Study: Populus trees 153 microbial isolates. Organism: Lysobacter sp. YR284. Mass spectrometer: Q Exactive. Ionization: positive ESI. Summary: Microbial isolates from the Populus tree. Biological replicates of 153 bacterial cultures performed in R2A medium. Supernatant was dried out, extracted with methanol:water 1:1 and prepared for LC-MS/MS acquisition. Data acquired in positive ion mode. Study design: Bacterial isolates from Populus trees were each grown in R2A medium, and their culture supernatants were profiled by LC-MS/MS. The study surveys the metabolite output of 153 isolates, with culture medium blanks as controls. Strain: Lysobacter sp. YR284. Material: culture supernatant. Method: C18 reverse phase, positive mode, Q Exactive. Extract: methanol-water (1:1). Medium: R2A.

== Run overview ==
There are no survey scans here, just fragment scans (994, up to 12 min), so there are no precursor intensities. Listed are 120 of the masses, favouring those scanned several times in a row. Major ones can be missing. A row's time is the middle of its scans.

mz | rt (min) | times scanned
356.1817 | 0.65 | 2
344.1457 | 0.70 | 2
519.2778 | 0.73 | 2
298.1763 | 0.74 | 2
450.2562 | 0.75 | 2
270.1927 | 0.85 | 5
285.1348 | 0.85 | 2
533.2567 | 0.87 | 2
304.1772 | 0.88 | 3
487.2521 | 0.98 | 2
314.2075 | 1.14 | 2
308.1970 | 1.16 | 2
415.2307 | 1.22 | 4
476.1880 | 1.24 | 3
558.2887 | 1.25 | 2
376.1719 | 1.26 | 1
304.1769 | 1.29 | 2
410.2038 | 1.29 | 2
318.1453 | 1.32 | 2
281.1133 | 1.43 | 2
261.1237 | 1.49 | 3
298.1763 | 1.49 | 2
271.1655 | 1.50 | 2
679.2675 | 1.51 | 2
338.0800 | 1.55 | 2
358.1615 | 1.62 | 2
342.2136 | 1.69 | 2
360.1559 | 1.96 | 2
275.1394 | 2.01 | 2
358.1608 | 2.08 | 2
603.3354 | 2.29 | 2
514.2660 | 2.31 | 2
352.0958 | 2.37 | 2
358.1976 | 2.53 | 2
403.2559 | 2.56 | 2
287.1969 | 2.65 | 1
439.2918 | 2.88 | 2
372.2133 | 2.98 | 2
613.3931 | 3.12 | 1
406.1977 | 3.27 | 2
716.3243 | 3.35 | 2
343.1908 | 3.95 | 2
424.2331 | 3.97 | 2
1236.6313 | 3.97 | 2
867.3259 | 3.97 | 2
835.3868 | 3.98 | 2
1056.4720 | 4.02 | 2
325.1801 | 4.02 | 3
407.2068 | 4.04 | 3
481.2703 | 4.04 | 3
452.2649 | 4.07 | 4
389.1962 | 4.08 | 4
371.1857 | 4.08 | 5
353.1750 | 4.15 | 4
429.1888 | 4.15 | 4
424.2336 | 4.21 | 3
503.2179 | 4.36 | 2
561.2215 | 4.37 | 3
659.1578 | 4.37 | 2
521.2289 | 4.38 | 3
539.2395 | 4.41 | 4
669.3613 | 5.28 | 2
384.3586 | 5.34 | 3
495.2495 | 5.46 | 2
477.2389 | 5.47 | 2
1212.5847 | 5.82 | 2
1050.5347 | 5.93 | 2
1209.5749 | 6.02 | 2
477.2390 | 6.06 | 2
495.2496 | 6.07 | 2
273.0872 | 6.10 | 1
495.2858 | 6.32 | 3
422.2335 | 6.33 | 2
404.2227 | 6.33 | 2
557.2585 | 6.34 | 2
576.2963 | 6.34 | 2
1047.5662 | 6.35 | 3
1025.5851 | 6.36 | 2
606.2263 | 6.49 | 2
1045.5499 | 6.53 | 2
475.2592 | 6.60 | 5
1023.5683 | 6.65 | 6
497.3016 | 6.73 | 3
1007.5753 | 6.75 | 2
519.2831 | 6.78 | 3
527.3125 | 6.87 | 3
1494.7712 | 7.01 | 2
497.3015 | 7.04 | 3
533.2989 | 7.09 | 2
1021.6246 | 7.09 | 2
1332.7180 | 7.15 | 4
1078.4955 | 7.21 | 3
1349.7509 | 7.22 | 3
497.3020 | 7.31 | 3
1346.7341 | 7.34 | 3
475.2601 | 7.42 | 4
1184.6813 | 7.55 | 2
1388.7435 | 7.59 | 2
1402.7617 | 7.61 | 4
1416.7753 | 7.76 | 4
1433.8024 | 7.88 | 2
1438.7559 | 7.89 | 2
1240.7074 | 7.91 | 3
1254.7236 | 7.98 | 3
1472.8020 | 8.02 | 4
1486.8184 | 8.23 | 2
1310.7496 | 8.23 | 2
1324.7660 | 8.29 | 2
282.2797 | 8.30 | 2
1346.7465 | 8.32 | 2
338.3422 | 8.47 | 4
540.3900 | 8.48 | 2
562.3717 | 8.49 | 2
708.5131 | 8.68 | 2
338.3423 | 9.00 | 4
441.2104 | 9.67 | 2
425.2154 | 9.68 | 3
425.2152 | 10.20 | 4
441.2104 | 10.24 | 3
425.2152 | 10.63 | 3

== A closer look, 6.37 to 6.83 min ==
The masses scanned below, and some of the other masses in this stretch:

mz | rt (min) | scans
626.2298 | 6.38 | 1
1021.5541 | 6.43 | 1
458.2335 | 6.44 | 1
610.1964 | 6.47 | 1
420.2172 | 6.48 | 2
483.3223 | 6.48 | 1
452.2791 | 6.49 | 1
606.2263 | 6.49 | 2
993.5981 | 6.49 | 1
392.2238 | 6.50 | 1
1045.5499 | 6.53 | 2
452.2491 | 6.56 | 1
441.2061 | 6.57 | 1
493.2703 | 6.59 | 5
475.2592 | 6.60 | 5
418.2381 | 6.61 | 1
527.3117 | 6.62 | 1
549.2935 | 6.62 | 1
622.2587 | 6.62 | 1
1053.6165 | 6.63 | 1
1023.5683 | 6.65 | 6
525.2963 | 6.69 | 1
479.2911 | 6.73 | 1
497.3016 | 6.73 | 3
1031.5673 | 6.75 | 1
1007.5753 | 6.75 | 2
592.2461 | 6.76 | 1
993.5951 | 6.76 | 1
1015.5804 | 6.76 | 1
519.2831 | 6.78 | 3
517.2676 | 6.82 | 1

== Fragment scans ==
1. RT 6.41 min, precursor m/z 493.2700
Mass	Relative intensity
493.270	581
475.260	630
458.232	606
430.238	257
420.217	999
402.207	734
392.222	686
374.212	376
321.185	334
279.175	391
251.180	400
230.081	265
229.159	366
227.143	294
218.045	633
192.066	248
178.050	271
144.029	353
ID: Composition C29H37N2O5+; not identified further.
Assigned peaks: 493.270 = precursor; 475.260 = C29H35N2O4+ (H2O lost); 458.232 = C29H32NO4+ (H2O + NH3 lost); 430.238 = C28H32NO3+ (CH5NO2 lost); 420.217 = C26H30NO4+ (C3H7NO lost); 402.207 = C26H28NO3+ (C3H9NO2 lost); 392.222 = C25H30NO3+ (C4H7NO2 lost); 374.212 = C25H28NO2+ (C4H9NO3 lost); 321.185 = C22H25O2+ (C7H12N2O3 lost); 279.175 = C20H23O+; 251.180 = C19H23+; 230.081 = C13H12NO3+; 229.159 = C16H21O+; 227.143 = C16H19O+; 218.045 = C11H8NO4+; 192.066 = C10H10NO3+; 178.050 = C9H8NO3+; 144.029 = C5H6NO4+

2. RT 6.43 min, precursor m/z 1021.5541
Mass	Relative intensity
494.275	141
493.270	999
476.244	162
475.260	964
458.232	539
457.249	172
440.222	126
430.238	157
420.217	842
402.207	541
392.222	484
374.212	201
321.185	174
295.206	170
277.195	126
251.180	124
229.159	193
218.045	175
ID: Best ion formula, uncertain: C58H77N4O12+.
Assigned peaks: 476.244 = C29H34NO5+; 458.232 = C29H32NO4+; 440.222 = C29H30NO3+; 430.238 = C28H32NO3+; 420.217 = C26H30NO4+; 402.207 = C26H28NO3+; 392.222 = C25H30NO3+; 374.212 = C25H28NO2+; 321.185 = C22H25O2+; 295.206 = C21H27O+; 277.195 = C21H25+; 251.180 = C19H23+; 229.159 = C16H21O+; 218.045 = C11H8NO4+

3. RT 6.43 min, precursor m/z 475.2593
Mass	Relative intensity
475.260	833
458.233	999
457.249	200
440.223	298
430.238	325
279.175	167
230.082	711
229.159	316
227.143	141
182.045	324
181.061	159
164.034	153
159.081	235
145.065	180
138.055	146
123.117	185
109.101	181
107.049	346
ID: Composition C29H35N2O4+; not identified further.
Assigned peaks: 475.260 = precursor; 458.233 = C29H32NO4+ (NH3 lost); 457.249 = C29H33N2O3+ (H2O lost); 440.223 = C29H30NO3+ (H2O + NH3 lost); 430.238 = C28H32NO3+ (CH3NO lost); 279.175 = C20H23O+ (C9H12N2O3 lost); 230.082 = C13H12NO3+; 229.159 = C16H21O+; 227.143 = C16H19O+; 182.045 = C8H8NO4+; 181.061 = C8H9N2O3+; 164.034 = C8H6NO3+; 159.081 = C11H11O+; 145.065 = C10H9O+; 138.055 = C7H8NO2+; 123.117 = C9H15+; 109.101 = C8H13+; 107.049 = C7H7O+

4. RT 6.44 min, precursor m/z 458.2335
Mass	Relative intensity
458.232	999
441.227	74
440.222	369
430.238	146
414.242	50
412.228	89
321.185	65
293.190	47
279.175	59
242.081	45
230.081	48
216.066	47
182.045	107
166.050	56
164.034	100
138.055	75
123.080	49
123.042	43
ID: Composition C29H32NO4+; not identified further. Another ion of the same compound would help confirm this.
Assigned peaks: 458.232 = precursor; 440.222 = C29H30NO3+ (H2O lost); 430.238 = C28H32NO3+ (CO lost); 414.242 = C28H32NO2+ (CO2 lost); 412.228 = C28H30NO2+ (CH2O2 lost); 321.185 = C22H25O2+ (C7H7NO2 lost); 293.190 = C21H25O+ (C8H7NO3 lost); 279.175 = C20H23O+ (C9H9NO3 lost); 242.081 = C14H12NO3+; 230.081 = C13H12NO3+; 216.066 = C12H10NO3+; 182.045 = C8H8NO4+; 166.050 = C8H8NO3+; 164.034 = C8H6NO3+; 138.055 = C7H8NO2+; 123.080 = C8H11O+

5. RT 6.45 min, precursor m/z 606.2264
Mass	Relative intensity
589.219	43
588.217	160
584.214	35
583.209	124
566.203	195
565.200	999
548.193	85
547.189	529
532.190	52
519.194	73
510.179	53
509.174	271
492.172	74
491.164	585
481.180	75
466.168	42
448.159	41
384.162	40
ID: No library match. Tentative formulas, best first: C32H36N3O7S+, score 0.26. Neutral losses: H2O to 588.217.

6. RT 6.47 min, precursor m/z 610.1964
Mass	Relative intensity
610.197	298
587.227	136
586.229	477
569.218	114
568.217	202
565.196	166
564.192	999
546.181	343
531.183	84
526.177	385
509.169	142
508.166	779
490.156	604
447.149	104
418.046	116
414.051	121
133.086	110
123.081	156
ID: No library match. Formula: undetermined. Neutral losses: CH2O2 to 564.192, CH2O2 + H2O to 546.181. By mass alone: 133.086 C6H13O3+, 123.081 C8H11O+.

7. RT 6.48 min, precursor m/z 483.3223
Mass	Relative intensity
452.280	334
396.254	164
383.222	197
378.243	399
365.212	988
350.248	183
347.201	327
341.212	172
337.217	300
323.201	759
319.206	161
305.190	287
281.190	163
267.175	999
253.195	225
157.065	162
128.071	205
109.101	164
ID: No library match. Tentative formulas, best first: C29H43N2O4+, score 0.90. If right, neutral C29H42N2O4, [M+H]+. If C29H43N2O4+: peaks explained: 452.280 C28H38NO4+, 396.254 C25H34NO3+, 383.222 C24H31O4+, 378.243 C25H32NO2+, 365.212 C24H29O3+, 350.248 C24H32NO+, 341.212 C22H29O3+, 337.217 C23H29O2+, 323.201 C22H27O2+, 319.206 C23H27O+, 305.190 C22H25O+, 281.190 C20H25O+, 267.175 C19H23O+, 253.195 C19H25+, 157.065 C11H9O+, 128.071 C6H10NO2+, 109.101 C8H13+. Neutral losses: CH5N to 452.280.

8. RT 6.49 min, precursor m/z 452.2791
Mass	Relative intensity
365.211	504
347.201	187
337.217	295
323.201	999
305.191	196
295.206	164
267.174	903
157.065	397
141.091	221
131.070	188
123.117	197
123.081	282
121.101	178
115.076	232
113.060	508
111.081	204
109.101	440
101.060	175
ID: Best ion formula, uncertain: C28H38NO4+.
Assigned peaks: 365.211 = C24H29O3+ (C4H9NO lost); 347.201 = C24H27O2+ (C4H11NO2 lost); 337.217 = C23H29O2+ (C5H9NO2 lost); 323.201 = C22H27O2+ (C6H11NO2 lost); 305.191 = C22H25O+ (C6H13NO3 lost); 295.206 = C21H27O+ (C7H11NO3 lost); 267.174 = C19H23O+ (C9H15NO3 lost); 157.065 = C11H9O+; 141.091 = C8H13O2+; 131.070 = C6H11O3+; 123.117 = C9H15+; 123.081 = C8H11O+; 121.101 = C9H13+; 115.076 = C6H11O2+; 113.060 = C6H9O2+; 111.081 = C7H11O+; 109.101 = C8H13+; 101.060 = C5H9O2+

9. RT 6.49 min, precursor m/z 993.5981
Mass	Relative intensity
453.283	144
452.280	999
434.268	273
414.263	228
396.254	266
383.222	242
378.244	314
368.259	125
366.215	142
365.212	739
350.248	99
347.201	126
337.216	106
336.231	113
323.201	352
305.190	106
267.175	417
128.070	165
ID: Best ion formula, uncertain: C58H81N4O10+. Another ion of the same compound would help confirm this.
Assigned peaks: 452.280 = C28H38NO4+; 414.263 = C25H36NO4+; 396.254 = C25H34NO3+; 383.222 = C24H31O4+; 378.244 = C25H32NO2+; 368.259 = C24H34NO2+; 365.212 = C24H29O3+; 350.248 = C24H32NO+; 347.201 = C24H27O2+; 337.216 = C23H29O2+; 323.201 = C22H27O2+; 305.190 = C22H25O+; 267.175 = C19H23O+; 128.070 = C6H10NO2+

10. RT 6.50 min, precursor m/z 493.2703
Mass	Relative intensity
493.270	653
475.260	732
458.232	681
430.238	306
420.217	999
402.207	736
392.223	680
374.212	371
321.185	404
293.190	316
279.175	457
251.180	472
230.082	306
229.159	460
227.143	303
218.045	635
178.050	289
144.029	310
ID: Composition C29H37N2O5+; not identified further.
Assigned peaks: 493.270 = precursor; 475.260 = C29H35N2O4+ (H2O lost); 458.232 = C29H32NO4+ (H2O + NH3 lost); 430.238 = C28H32NO3+ (CH5NO2 lost); 420.217 = C26H30NO4+ (C3H7NO lost); 402.207 = C26H28NO3+ (C3H9NO2 lost); 392.223 = C25H30NO3+ (C4H7NO2 lost); 374.212 = C25H28NO2+ (C4H9NO3 lost); 321.185 = C22H25O2+ (C7H12N2O3 lost); 293.190 = C21H25O+; 279.175 = C20H23O+; 251.180 = C19H23+; 230.082 = C13H12NO3+; 229.159 = C16H21O+; 227.143 = C16H19O+; 218.045 = C11H8NO4+; 178.050 = C9H8NO3+; 144.029 = C5H6NO4+

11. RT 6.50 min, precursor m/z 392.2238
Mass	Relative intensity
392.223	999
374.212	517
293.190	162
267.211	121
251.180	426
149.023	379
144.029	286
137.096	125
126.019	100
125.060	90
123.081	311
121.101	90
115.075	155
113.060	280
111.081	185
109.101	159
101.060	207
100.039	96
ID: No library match. Tentative formulas, best first: C25H30NO3+, score 0.69. If C25H30NO3+: peaks explained: 374.212 C25H28NO2+, 293.190 C21H25O+, 267.211 C20H27+, 251.180 C19H23+, 149.023 C8H5O3+, 137.096 C9H13O+, 126.019 C5H4NO3+, 125.060 C7H9O2+, 123.081 C8H11O+, 121.101 C9H13+, 115.075 C6H11O2+, 113.060 C6H9O2+, 111.081 C7H11O+, 109.101 C8H13+, 101.060 C5H9O2+, 100.039 C4H6NO2+.

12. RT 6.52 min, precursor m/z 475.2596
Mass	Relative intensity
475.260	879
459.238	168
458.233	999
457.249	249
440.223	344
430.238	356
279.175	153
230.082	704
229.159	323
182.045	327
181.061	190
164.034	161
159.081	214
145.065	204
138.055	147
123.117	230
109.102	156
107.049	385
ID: Composition C29H35N2O4+; not identified further.
Assigned peaks: 475.260 = precursor; 458.233 = C29H32NO4+ (NH3 lost); 457.249 = C29H33N2O3+ (H2O lost); 440.223 = C29H30NO3+ (H2O + NH3 lost); 430.238 = C28H32NO3+ (CH3NO lost); 279.175 = C20H23O+ (C9H12N2O3 lost); 230.082 = C13H12NO3+; 229.159 = C16H21O+; 182.045 = C8H8NO4+; 181.061 = C8H9N2O3+; 164.034 = C8H6NO3+; 159.081 = C11H11O+; 145.065 = C10H9O+; 138.055 = C7H8NO2+; 123.117 = C9H15+; 109.102 = C8H13+; 107.049 = C7H7O+

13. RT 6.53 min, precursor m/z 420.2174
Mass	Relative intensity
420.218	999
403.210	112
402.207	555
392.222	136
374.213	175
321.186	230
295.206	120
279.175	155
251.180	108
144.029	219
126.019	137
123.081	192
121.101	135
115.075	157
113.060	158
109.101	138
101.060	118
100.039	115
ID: Best ion formula, uncertain: C26H30NO4+.
Assigned peaks: 420.218 = precursor; 402.207 = C26H28NO3+ (H2O lost); 392.222 = C25H30NO3+ (CO lost); 374.213 = C25H28NO2+ (CH2O2 lost); 321.186 = C22H25O2+ (C4H5NO2 lost); 295.206 = C21H27O+ (C5H3NO3 lost); 279.175 = C20H23O+ (C6H7NO3 lost); 251.180 = C19H23+ (C7H7NO4 lost); 144.029 = C5H6NO4+; 126.019 = C5H4NO3+; 123.081 = C8H11O+; 121.101 = C9H13+; 115.075 = C6H11O2+; 113.060 = C6H9O2+; 109.101 = C8H13+; 101.060 = C5H9O2+; 100.039 = C4H6NO2+

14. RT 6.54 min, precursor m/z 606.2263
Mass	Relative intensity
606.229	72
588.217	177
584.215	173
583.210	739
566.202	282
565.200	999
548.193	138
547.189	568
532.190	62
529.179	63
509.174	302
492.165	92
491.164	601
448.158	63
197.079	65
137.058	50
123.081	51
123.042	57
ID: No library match. Formula: undetermined. Neutral losses: H2O to 588.217. By mass alone: 123.081 C8H11O+.

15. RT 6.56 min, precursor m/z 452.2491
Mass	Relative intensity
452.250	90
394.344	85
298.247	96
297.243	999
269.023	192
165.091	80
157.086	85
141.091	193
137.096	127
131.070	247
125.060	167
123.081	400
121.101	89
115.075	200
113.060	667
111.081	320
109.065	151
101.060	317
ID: Best ion formula, uncertain: C20H38NO10+.
Assigned peaks: 452.250 = precursor; 297.243 = C18H33O3+ (C2H5NO7 lost); 165.091 = C10H13O2+; 157.086 = C8H13O3+; 141.091 = C8H13O2+; 137.096 = C9H13O+; 131.070 = C6H11O3+; 125.060 = C7H9O2+; 123.081 = C8H11O+; 121.101 = C9H13+; 115.075 = C6H11O2+; 113.060 = C6H9O2+; 111.081 = C7H11O+; 109.065 = C7H9O+; 101.060 = C5H9O2+

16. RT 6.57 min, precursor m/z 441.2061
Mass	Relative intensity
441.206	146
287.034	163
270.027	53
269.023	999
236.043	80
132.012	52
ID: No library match. Tentative formulas, best first: C21H33N2O6S+, score 0.09.

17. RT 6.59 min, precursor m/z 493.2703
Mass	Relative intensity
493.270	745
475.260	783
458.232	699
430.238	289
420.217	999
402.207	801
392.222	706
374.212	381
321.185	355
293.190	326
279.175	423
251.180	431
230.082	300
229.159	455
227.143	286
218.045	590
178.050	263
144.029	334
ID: Composition C29H37N2O5+; not identified further.
Assigned peaks: 493.270 = precursor; 475.260 = C29H35N2O4+ (H2O lost); 458.232 = C29H32NO4+ (H2O + NH3 lost); 430.238 = C28H32NO3+ (CH5NO2 lost); 420.217 = C26H30NO4+ (C3H7NO lost); 402.207 = C26H28NO3+ (C3H9NO2 lost); 392.222 = C25H30NO3+ (C4H7NO2 lost); 374.212 = C25H28NO2+ (C4H9NO3 lost); 321.185 = C22H25O2+ (C7H12N2O3 lost); 293.190 = C21H25O+; 279.175 = C20H23O+; 251.180 = C19H23+; 230.082 = C13H12NO3+; 229.159 = C16H21O+; 227.143 = C16H19O+; 218.045 = C11H8NO4+; 178.050 = C9H8NO3+; 144.029 = C5H6NO4+

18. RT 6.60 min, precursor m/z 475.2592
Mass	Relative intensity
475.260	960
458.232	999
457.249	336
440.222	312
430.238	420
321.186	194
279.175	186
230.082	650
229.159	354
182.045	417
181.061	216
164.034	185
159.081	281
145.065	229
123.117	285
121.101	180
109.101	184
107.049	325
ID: Composition C29H35N2O4+; not identified further.
Assigned peaks: 475.260 = precursor; 458.232 = C29H32NO4+ (NH3 lost); 457.249 = C29H33N2O3+ (H2O lost); 440.222 = C29H30NO3+ (H2O + NH3 lost); 430.238 = C28H32NO3+ (CH3NO lost); 321.186 = C22H25O2+ (C7H10N2O2 lost); 279.175 = C20H23O+ (C9H12N2O3 lost); 230.082 = C13H12NO3+; 229.159 = C16H21O+; 182.045 = C8H8NO4+; 181.061 = C8H9N2O3+; 164.034 = C8H6NO3+; 159.081 = C11H11O+; 145.065 = C10H9O+; 123.117 = C9H15+; 121.101 = C9H13+; 109.101 = C8H13+; 107.049 = C7H7O+

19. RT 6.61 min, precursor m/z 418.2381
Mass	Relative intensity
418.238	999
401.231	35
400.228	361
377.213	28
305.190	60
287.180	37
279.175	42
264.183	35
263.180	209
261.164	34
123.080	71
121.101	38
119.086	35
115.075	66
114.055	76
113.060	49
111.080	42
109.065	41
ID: Best ion formula, uncertain: C27H32NO3+.
Assigned peaks: 418.238 = precursor; 400.228 = C27H30NO2+ (H2O lost); 377.213 = C25H29O3+ (C2H3N lost); 305.190 = C22H25O+ (C5H7NO2 lost); 287.180 = C22H23+ (C5H9NO3 lost); 279.175 = C20H23O+ (C7H9NO2 lost); 263.180 = C20H23+ (C7H9NO3 lost); 261.164 = C20H21+ (C7H11NO3 lost); 123.080 = C8H11O+; 121.101 = C9H13+; 119.086 = C9H11+; 115.075 = C6H11O2+; 114.055 = C5H8NO2+; 113.060 = C6H9O2+; 111.080 = C7H11O+; 109.065 = C7H9O+

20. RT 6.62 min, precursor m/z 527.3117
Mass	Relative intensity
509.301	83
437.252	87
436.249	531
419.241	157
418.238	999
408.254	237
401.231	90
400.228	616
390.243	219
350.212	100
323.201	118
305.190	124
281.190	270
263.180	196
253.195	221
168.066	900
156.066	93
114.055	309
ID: Best ion formula, uncertain: C30H43N2O6+.
Assigned peaks: 509.301 = C30H41N2O5+ (H2O lost); 436.249 = C27H34NO4+ (C3H9NO2 lost); 418.238 = C27H32NO3+; 408.254 = C26H34NO3+ (C4H9NO3 lost); 400.228 = C27H30NO2+; 390.243 = C26H32NO2+ (C4H11NO4 lost); 350.212 = C23H28NO2+ (C7H15NO4 lost); 323.201 = C22H27O2+; 305.190 = C22H25O+; 281.190 = C20H25O+; 263.180 = C20H23+; 253.195 = C19H25+; 168.066 = C8H10NO3+; 156.066 = C7H10NO3+; 114.055 = C5H8NO2+

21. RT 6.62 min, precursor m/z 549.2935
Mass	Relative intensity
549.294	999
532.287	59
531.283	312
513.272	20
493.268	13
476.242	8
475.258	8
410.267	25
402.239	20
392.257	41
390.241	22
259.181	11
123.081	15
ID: C30H42N2NaO6+; most likely C30H42N2O6 as [M+Na]+. No structure assigned.
Assigned peaks: 549.294 = precursor; 531.283 = C30H40N2NaO5+ (H2O lost); 410.267 = C24H37NNaO3+ (C6H5NO3 lost); 402.239 = C25H33NNaO2+ (C5H9NO4 lost); 392.257 = C24H35NNaO2+ (C6H7NO4 lost); 390.241 = C24H33NNaO2+ (C6H9NO4 lost); 123.081 = C8H11O+

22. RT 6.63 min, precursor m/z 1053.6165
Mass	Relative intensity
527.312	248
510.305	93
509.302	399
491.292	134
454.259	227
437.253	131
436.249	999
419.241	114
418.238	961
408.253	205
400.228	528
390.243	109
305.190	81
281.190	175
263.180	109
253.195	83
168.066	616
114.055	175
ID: Comes out with scan 21, and together they fit one molecule, C30H42N2O6, as [M+Na]+ there and [2M+H]+ here. Without that clue: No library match. Formula: undetermined. By mass alone: 168.066 C8H10NO3+, 114.055 C5H8NO2+.

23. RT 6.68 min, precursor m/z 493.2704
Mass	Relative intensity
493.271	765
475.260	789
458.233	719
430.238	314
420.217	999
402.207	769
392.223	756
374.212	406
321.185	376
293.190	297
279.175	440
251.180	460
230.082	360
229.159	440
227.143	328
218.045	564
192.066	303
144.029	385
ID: C29H37N2O5+; most likely C29H36N2O5 as [M+H]+. No structure assigned.
Assigned peaks: 493.271 = precursor; 475.260 = C29H35N2O4+ (H2O lost); 458.233 = C29H32NO4+ (H2O + NH3 lost); 430.238 = C28H32NO3+ (CH5NO2 lost); 420.217 = C26H30NO4+ (C3H7NO lost); 402.207 = C26H28NO3+ (C3H9NO2 lost); 392.223 = C25H30NO3+ (C4H7NO2 lost); 374.212 = C25H28NO2+ (C4H9NO3 lost); 321.185 = C22H25O2+ (C7H12N2O3 lost); 293.190 = C21H25O+; 279.175 = C20H23O+; 251.180 = C19H23+; 230.082 = C13H12NO3+; 229.159 = C16H21O+; 227.143 = C16H19O+; 218.045 = C11H8NO4+; 192.066 = C10H10NO3+; 144.029 = C5H6NO4+

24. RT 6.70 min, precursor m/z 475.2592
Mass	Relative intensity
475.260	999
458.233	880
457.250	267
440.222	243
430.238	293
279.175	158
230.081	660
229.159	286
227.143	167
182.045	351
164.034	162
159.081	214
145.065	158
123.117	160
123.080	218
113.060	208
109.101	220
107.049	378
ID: Composition C29H35N2O4+; not identified further.
Assigned peaks: 475.260 = precursor; 458.233 = C29H32NO4+ (NH3 lost); 457.250 = C29H33N2O3+ (H2O lost); 440.222 = C29H30NO3+ (H2O + NH3 lost); 430.238 = C28H32NO3+ (CH3NO lost); 279.175 = C20H23O+ (C9H12N2O3 lost); 230.081 = C13H12NO3+; 229.159 = C16H21O+; 227.143 = C16H19O+; 182.045 = C8H8NO4+; 164.034 = C8H6NO3+; 159.081 = C11H11O+; 145.065 = C10H9O+; 123.117 = C9H15+; 123.080 = C8H11O+; 113.060 = C6H9O2+; 109.101 = C8H13+; 107.049 = C7H7O+

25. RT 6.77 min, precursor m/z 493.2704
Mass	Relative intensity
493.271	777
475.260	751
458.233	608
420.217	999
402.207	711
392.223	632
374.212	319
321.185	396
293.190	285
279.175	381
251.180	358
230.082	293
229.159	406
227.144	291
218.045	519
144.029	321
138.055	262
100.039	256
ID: C29H37N2O5+; most likely C29H36N2O5 as [M+H]+. No structure assigned.
Assigned peaks: 493.271 = precursor; 475.260 = C29H35N2O4+ (H2O lost); 458.233 = C29H32NO4+ (H2O + NH3 lost); 420.217 = C26H30NO4+ (C3H7NO lost); 402.207 = C26H28NO3+ (C3H9NO2 lost); 392.223 = C25H30NO3+ (C4H7NO2 lost); 374.212 = C25H28NO2+ (C4H9NO3 lost); 321.185 = C22H25O2+ (C7H12N2O3 lost); 293.190 = C21H25O+; 279.175 = C20H23O+; 251.180 = C19H23+; 230.082 = C13H12NO3+; 229.159 = C16H21O+; 227.144 = C16H19O+; 218.045 = C11H8NO4+; 144.029 = C5H6NO4+; 138.055 = C7H8NO2+; 100.039 = C4H6NO2+

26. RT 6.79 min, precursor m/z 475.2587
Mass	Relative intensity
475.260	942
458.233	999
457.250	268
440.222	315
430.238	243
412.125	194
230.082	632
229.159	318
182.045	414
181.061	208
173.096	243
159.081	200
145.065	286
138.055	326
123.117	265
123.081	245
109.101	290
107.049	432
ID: Composition C29H35N2O4+; not identified further.
Assigned peaks: 475.260 = precursor; 458.233 = C29H32NO4+ (NH3 lost); 457.250 = C29H33N2O3+ (H2O lost); 440.222 = C29H30NO3+ (H2O + NH3 lost); 430.238 = C28H32NO3+ (CH3NO lost); 230.082 = C13H12NO3+; 229.159 = C16H21O+; 182.045 = C8H8NO4+; 181.061 = C8H9N2O3+; 173.096 = C12H13O+; 159.081 = C11H11O+; 145.065 = C10H9O+; 138.055 = C7H8NO2+; 123.117 = C9H15+; 123.081 = C8H11O+; 109.101 = C8H13+; 107.049 = C7H7O+

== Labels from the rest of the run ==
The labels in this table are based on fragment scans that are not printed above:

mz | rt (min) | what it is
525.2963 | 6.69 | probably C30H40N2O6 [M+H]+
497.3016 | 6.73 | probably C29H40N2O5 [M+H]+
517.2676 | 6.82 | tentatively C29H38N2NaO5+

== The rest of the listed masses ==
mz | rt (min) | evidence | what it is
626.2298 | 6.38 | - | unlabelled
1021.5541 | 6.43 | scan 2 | tentatively C58H77N4O12+
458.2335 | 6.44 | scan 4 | probably C29H32NO4+
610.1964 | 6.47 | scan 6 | unlabelled
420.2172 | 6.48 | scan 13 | tentatively C26H30NO4+
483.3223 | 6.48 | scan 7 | unlabelled
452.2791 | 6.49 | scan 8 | tentatively C28H38NO4+
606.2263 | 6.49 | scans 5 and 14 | unlabelled
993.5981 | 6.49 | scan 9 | tentatively C58H81N4O10+
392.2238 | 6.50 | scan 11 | unlabelled
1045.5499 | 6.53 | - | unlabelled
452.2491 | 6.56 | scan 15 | tentatively C20H38NO10+
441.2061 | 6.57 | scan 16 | unlabelled
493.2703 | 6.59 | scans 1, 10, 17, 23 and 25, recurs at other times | probably C29H36N2O5 [M+H]+ (perhaps background, or a peak's tail)
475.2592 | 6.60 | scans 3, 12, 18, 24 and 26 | C29H35N2O4+
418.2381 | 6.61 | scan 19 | tentatively C27H32NO3+
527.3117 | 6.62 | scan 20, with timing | probably [M+H]+ of the molecule that gives 549.2935 (C30H42N2O6)
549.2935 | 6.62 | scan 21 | probably C30H42N2O6 [M+Na]+
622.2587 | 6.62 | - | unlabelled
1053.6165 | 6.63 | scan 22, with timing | probably [2M+H]+ of the molecule that gives 549.2935 (C30H42N2O6)
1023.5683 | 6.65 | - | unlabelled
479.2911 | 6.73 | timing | probably [M+H-H2O]+ of the molecule that gives 497.3016 (C29H40N2O5)
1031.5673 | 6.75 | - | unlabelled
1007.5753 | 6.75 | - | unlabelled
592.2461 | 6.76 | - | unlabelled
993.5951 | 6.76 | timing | probably [2M+H]+ of the molecule that gives 497.3016 (C29H40N2O5)
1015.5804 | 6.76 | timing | probably [2M+Na]+ of the molecule that gives 497.3016 (C29H40N2O5)
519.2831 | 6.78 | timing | probably [M+Na]+ of the molecule that gives 497.3016 (C29H40N2O5)

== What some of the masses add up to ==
- At 6.62 min, 3 masses probably come from one molecule, C30H42N2O6: 549.2935 [M+Na]+, 527.3117 [M+H]+ and 1053.6165 [2M+H]+.
- At 6.73 min, 5 masses probably come from one molecule, C29H40N2O5: 497.3016 [M+H]+, 519.2831 [M+Na]+, 479.2911 [M+H-H2O]+, 993.5951 [2M+H]+ and 1015.5804 [2M+Na]+.